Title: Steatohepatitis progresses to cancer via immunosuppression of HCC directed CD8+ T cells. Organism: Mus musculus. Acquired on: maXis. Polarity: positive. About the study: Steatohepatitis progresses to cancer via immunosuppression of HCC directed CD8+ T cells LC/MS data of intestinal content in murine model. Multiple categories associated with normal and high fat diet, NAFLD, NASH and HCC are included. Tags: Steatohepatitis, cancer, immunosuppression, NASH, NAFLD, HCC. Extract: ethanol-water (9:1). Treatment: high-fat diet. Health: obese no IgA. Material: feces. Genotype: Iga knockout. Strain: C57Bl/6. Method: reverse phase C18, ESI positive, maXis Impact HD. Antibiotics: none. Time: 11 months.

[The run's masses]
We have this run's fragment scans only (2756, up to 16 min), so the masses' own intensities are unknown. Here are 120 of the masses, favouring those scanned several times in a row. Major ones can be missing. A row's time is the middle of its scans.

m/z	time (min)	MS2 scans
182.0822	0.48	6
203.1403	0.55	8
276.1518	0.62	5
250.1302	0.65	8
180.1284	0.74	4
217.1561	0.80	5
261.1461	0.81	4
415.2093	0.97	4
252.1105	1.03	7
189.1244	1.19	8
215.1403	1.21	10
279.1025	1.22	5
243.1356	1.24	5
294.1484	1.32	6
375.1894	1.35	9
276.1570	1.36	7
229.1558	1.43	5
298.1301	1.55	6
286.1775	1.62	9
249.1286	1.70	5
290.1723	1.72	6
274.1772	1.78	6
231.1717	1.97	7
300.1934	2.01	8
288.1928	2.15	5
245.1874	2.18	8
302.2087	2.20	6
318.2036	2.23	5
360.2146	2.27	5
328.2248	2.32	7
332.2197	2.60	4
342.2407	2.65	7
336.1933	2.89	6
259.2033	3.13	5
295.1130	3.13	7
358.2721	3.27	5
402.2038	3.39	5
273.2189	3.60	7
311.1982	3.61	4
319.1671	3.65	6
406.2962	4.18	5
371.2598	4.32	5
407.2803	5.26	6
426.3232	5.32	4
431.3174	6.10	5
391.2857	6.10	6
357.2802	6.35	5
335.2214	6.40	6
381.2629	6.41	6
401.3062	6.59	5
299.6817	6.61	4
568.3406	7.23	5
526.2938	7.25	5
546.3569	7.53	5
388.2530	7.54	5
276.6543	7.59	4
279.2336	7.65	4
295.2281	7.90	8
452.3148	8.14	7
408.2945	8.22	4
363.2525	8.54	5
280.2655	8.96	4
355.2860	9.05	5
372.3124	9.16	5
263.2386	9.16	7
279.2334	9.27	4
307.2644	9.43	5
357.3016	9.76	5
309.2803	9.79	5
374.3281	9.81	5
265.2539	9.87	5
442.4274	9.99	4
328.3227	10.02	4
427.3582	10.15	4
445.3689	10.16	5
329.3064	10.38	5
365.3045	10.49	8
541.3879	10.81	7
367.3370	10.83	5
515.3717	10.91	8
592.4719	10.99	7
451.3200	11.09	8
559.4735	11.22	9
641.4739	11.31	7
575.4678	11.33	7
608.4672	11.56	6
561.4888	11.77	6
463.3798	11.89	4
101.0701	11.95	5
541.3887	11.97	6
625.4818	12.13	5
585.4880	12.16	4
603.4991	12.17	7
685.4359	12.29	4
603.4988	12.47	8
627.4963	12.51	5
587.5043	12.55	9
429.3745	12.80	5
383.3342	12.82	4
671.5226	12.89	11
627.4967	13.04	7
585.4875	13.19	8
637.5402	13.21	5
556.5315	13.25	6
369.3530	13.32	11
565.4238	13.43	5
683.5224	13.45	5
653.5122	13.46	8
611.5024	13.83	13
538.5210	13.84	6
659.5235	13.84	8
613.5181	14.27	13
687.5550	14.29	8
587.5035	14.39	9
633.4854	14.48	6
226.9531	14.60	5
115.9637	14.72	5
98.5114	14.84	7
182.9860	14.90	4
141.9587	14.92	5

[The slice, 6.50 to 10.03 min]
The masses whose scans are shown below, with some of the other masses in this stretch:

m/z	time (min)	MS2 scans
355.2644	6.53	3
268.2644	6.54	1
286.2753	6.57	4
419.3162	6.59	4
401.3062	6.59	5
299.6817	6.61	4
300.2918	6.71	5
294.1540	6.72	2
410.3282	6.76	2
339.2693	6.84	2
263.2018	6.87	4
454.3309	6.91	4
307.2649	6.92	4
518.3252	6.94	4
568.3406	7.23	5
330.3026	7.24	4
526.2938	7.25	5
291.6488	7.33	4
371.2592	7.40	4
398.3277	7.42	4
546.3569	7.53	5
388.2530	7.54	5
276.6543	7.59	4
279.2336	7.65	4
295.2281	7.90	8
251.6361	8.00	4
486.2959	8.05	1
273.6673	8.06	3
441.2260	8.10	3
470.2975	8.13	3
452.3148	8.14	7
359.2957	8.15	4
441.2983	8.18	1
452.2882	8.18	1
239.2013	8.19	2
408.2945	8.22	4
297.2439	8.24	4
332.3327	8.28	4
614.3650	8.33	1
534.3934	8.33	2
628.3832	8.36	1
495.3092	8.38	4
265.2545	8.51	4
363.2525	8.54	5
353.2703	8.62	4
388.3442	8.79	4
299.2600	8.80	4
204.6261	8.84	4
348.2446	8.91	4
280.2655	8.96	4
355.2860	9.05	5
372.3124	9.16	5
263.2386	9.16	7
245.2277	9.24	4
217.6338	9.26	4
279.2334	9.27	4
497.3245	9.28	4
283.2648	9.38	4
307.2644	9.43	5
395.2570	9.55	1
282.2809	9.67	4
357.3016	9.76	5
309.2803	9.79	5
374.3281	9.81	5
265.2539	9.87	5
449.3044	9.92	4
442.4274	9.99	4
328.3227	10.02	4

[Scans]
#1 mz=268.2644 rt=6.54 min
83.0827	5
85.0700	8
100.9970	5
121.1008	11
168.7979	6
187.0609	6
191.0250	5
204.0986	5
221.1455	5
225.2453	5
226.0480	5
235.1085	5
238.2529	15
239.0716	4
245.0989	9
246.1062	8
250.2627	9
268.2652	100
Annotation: Likely formula C17H33NO ([M+H]+, ion C17H34NO+).

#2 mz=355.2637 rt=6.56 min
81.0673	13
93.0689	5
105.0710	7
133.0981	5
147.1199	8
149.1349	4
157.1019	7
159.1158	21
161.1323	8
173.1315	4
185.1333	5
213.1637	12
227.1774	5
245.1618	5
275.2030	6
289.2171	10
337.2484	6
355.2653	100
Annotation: Composition C24H35O2+; not identified further.

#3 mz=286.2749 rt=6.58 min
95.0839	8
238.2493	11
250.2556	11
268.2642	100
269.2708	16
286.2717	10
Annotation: Likely formula C17H35NO2 ([M+H]+, ion C17H36NO2+). This scan alone may not settle the call. (p = 0.81).
Assigned peaks:
286.2717 C17H36NO2+ (precursor)
268.2642 C17H34NO+ loss of H2O

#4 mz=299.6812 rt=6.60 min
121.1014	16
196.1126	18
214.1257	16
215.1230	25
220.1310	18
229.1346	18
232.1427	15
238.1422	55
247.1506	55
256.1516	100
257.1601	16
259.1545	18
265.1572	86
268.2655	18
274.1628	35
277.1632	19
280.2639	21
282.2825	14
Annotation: No annotation.

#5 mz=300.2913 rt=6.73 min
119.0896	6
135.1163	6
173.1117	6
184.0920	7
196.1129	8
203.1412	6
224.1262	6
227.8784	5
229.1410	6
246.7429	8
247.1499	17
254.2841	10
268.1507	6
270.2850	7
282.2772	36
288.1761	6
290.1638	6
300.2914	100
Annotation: Composition C18H38NO2+; not identified further.

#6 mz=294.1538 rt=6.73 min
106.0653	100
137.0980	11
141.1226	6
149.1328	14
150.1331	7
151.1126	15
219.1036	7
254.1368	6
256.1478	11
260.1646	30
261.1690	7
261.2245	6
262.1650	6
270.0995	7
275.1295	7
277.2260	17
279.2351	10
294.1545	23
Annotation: Best ion formula, uncertain: C16H24NO2S+. (p = 0.55).
Assigned peaks:
294.1545 C16H24NO2S+ (precursor)
260.1646 C16H22NO2+ loss of H2S
151.1126 C10H15O+ loss of C6H9NOS
149.1328 C11H17+ loss of C5H7NO2S
106.0653 C7H8N+ loss of C9H16O2S

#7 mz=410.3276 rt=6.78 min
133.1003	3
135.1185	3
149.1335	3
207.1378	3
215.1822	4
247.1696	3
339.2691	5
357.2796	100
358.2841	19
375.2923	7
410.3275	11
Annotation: Likely ChenoDeoxyCholic acid, CC(CCC(=O)O)C1CCC2C3C(O)CC4CC(O)CCC4(C)C3CCC12C or a close isomer (C24H40O4, [M+NH4]+). (p = 0.84). Likely class: Steroids and steroid derivatives.
Assigned peaks:
410.3275 C24H44NO4+ (precursor)
357.2796 C24H37O2+ loss of 2 H2O + NH3
339.2691 C24H35O+

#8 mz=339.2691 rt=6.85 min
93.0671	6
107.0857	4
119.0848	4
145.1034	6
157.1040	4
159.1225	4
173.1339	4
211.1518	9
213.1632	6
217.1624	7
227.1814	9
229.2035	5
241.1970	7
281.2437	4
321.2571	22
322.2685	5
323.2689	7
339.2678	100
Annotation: Composition C24H35O+; not identified further.

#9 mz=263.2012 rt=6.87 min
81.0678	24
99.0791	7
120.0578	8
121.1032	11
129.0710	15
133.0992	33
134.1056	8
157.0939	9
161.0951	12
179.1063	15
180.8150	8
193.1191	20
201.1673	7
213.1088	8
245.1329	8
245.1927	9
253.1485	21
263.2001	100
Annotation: Composition C17H27O2+; not identified further.

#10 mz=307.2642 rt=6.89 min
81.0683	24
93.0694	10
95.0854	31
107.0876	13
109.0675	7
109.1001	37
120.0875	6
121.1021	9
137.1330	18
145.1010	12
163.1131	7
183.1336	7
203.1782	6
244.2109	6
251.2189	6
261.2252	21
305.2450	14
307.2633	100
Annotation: Composition C20H35O2+; not identified further.

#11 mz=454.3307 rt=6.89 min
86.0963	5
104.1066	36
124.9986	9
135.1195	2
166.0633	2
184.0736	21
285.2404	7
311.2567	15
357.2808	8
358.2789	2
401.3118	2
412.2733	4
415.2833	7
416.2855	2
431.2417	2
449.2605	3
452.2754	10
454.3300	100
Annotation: Likely the lipid LPC O-14:0 (C22H48NO6P, [M+H]+). (p = 0.73).
Assigned peaks:
454.3300 C22H49NO6P+ (precursor)
311.2567 C19H35O3+
184.0736 C5H15NO4P+
166.0633 C5H13NO3P+
104.1066 C5H14NO+
86.0963 C5H12N+

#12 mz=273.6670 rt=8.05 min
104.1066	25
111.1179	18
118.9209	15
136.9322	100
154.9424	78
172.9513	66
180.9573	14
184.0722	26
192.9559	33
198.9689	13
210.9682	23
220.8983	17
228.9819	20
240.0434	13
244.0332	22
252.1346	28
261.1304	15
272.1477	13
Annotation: Reads as inorganic or metal-containing ion. (p = 0.80)

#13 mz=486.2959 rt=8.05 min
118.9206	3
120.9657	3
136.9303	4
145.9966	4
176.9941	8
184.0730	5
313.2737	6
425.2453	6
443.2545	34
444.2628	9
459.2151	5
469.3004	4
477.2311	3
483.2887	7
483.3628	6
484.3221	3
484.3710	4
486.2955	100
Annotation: Tentatively the lipid LPE O-18:2 (C23H46NO6P, [M+Na]+). (p = 0.58).
Assigned peaks:
486.2955 C23H46NNaO6P+ (precursor)
443.2545 C21H41NaO6P+ loss of C2H5N
425.2453 C21H39NaO5P+ loss of C2H7NO
313.2737 C19H37O3+ loss of C4H9NNaO3P

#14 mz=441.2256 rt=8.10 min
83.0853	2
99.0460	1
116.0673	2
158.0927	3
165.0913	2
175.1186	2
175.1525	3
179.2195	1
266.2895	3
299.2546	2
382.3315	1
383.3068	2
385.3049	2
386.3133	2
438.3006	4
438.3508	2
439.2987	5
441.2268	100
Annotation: Best ion formula, uncertain: C24H34NaO6+. This scan alone may not settle the call.

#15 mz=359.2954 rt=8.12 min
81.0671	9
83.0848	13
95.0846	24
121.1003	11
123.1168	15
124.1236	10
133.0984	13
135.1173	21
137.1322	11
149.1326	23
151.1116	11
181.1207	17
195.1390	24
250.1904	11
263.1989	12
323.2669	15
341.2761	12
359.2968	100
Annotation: Composition C24H39O2+; not identified further. (p = 0.97). Likely class: Steroids and steroid derivatives.
Assigned peaks:
359.2968 C24H39O2+ (precursor)
263.1989 C17H27O2+ loss of C7H12
195.1390 C12H19O2+ loss of C12H20
151.1116 C10H15O+
149.1326 C11H17+
137.1322 C10H17+
135.1173 C10H15+
123.1168 C9H15+
121.1003 C9H13+
95.0846 C7H11+
83.0848 C6H11+
Candidates, with the chance of each:
chol-4-en-24-oic acid, CC(CCC(=O)O)C1CCC2C3CCC4=CCCCC4(C)C3CCC12C as [M+H]+, p=11%
Lithocholic acid, CC(CCC(=O)O)C1CCC2C3CCC4CC(O)CCC4(C)C3CCC12C as [M+H-H2O]+, p=6%
7alpha-Hydroxy-5beta-cholan-24-oic Acid, CC(CCC(=O)O)C1CCC2C3C(O)CC4CCCCC4(C)C3CCC12C as [M+H-H2O]+, p=4%
CC(CCC(=O)O)C1CCC2C3CCC4CCCC(O)C4(C)C3CCC12C as [M+H-H2O]+, p=4%
not listed, p=75%

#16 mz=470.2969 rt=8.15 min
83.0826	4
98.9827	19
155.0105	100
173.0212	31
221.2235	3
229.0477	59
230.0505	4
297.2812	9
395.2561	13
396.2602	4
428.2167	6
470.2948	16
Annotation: Likely the lipid LPG O-16:1 (C22H45O8P, [M+H]+). What was isolated is the M+1 isotope of that ion. (p = 0.81)

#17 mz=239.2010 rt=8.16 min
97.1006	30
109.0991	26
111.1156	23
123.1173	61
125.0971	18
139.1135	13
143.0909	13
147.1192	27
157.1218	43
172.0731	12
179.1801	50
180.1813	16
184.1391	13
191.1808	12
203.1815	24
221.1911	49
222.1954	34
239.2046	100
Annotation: Mass differences fit C2H4O2 to 179.1801. Ranked ion formulas (unconfirmed): C15H27O2+ 0.91. Under C15H27O2+: fragment formulas: 221.1911 C15H25O+, 179.1801 C13H23+, 157.1218 C9H17O2+, 125.0971 C8H13O+, 123.1173 C9H15+, 97.1006 C7H13+.

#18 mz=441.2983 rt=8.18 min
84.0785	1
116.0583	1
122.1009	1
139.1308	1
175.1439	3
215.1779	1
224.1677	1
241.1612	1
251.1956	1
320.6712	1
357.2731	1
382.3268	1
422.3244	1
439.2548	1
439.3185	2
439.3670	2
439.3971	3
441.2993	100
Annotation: Best ion formula, uncertain: C26H42NaO4+. Another ion of the same compound would help confirm this.

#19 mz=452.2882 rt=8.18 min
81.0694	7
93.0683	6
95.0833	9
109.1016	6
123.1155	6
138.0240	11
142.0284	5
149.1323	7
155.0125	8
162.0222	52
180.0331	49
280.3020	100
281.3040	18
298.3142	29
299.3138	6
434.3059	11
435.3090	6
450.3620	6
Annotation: By mass alone: 149.1323 C11H17+, 109.1016 C8H13+, 81.0694 C6H9+.

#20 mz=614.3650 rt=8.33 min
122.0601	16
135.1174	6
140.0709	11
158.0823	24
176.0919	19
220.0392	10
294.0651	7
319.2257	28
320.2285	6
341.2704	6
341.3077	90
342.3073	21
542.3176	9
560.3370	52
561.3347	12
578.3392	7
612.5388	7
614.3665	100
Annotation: By mass alone: 140.0709 C7H10NO2+, 135.1174 C10H15+.

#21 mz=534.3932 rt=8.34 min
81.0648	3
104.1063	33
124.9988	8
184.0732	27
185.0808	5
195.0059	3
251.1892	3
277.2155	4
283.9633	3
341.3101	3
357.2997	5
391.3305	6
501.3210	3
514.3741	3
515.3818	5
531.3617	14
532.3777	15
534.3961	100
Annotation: By mass alone: 104.1063 C5H14NO+.

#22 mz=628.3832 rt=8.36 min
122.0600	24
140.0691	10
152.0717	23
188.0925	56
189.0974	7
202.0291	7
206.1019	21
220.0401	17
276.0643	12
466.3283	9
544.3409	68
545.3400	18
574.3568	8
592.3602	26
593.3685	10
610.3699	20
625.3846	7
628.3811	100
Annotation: Mass differences fit H2O to 610.3699, 2 H2O to 592.3602, C6H10O5 to 466.3283.

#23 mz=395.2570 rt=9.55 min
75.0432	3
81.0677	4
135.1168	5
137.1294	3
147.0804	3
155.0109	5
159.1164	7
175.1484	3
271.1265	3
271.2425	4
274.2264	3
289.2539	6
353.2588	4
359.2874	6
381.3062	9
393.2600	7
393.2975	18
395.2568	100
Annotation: By mass alone: 159.1164 C12H15+, 135.1168 C10H15+, 75.0432 C3H7O2+.

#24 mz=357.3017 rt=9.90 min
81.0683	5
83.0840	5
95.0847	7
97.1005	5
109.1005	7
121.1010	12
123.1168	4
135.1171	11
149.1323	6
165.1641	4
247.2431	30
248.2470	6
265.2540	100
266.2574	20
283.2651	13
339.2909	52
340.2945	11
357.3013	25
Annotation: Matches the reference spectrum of MG 18:1: C21H40O4, ion [M+H]+.
Assigned peaks:
357.3013 C21H41O4+ (precursor)
339.2909 C21H39O3+ loss of H2O
265.2540 C18H33O+ loss of C3H8O3
247.2431 C18H31+
165.1641 C12H21+ loss of C9H20O4
149.1323 C11H17+
135.1171 C10H15+
123.1168 C9H15+
121.1010 C9H13+
109.1005 C8H13+
97.1005 C7H13+
95.0847 C7H11+

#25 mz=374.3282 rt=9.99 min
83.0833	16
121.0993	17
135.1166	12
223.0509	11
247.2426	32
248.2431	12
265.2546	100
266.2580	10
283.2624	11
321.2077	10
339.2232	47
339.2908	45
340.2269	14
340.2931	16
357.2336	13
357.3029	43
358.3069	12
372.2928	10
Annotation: Comes out with scan 24, and together they fit one molecule, C21H40O4, as [M+H]+ there and [M+NH4]+ here. That would make the ion C21H44NO4+.

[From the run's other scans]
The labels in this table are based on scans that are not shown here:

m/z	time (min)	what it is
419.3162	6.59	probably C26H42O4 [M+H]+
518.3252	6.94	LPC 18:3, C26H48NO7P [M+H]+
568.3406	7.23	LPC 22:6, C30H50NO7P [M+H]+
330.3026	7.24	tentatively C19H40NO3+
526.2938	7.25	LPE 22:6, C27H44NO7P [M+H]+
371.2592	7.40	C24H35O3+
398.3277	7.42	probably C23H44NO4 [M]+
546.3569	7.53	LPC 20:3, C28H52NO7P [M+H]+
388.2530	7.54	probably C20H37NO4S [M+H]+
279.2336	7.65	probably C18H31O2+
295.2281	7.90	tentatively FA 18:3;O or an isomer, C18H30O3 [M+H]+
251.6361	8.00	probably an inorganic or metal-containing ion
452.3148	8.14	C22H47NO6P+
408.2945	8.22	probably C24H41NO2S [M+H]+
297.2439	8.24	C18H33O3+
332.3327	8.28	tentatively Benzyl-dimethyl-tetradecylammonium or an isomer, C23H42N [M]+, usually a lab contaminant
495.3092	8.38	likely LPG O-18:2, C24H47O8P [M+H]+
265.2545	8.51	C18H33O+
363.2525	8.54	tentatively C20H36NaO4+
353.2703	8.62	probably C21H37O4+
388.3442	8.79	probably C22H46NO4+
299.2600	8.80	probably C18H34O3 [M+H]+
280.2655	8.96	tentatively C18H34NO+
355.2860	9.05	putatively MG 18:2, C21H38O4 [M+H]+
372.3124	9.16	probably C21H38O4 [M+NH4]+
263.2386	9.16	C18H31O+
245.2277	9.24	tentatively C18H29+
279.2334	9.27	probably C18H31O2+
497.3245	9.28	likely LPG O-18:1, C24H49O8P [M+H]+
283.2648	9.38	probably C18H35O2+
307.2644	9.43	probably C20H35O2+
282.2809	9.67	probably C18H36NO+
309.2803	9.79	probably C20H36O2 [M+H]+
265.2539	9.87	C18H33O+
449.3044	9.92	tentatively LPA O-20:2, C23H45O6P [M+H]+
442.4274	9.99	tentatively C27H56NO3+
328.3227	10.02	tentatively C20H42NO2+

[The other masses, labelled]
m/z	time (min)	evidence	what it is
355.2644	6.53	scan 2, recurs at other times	probably C24H35O2+ (perhaps background, or a peak's tail)
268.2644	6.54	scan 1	probably C17H33NO [M+H]+
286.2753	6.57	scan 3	probably C17H35NO2 [M+H]+
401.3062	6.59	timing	probably [M+H-H2O]+ of the molecule that gives 419.3162 (C26H42O4)
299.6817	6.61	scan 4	not assigned
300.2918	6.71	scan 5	probably C18H38NO2+
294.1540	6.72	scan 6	tentatively C16H24NO2S+
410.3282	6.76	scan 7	likely ChenoDeoxyCholic acid or an isomer, C24H40O4 [M+NH4]+
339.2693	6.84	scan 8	probably C24H35O+
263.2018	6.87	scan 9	probably C17H27O2+
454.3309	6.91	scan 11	likely LPC O-14:0, C22H48NO6P [M+H]+
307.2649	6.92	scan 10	probably C20H35O2+
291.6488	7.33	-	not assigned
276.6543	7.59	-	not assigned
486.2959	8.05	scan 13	tentatively LPE O-18:2, C23H46NO6P [M+Na]+
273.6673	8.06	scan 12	probably an inorganic or metal-containing ion
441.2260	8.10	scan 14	tentatively C24H34NaO6+
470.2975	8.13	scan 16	perhaps an isotope peak of C22H46O8P+
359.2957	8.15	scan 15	C24H39O2+
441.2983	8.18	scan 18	tentatively C26H42NaO4+
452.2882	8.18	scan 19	not assigned
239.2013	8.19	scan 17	not assigned
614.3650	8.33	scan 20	not assigned
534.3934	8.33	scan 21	not assigned
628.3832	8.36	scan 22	not assigned
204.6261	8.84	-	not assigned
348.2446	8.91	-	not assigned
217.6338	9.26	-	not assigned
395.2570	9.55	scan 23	not assigned
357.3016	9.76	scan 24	putatively MG 18:1, C21H40O4 [M+H]+
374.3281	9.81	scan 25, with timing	probably [M+NH4]+ of the molecule that gives 357.3016 (putatively MG 18:1)

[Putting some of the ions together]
- At 6.59 min, 2 masses probably come from one molecule, C26H42O4: 419.3162 [M+H]+ and 401.3062 [M+H-H2O]+.
- At 9.76 min, 2 masses probably come from one molecule, putatively MG 18:1 (C21H40O4): 357.3016 [M+H]+ and 374.3281 [M+NH4]+.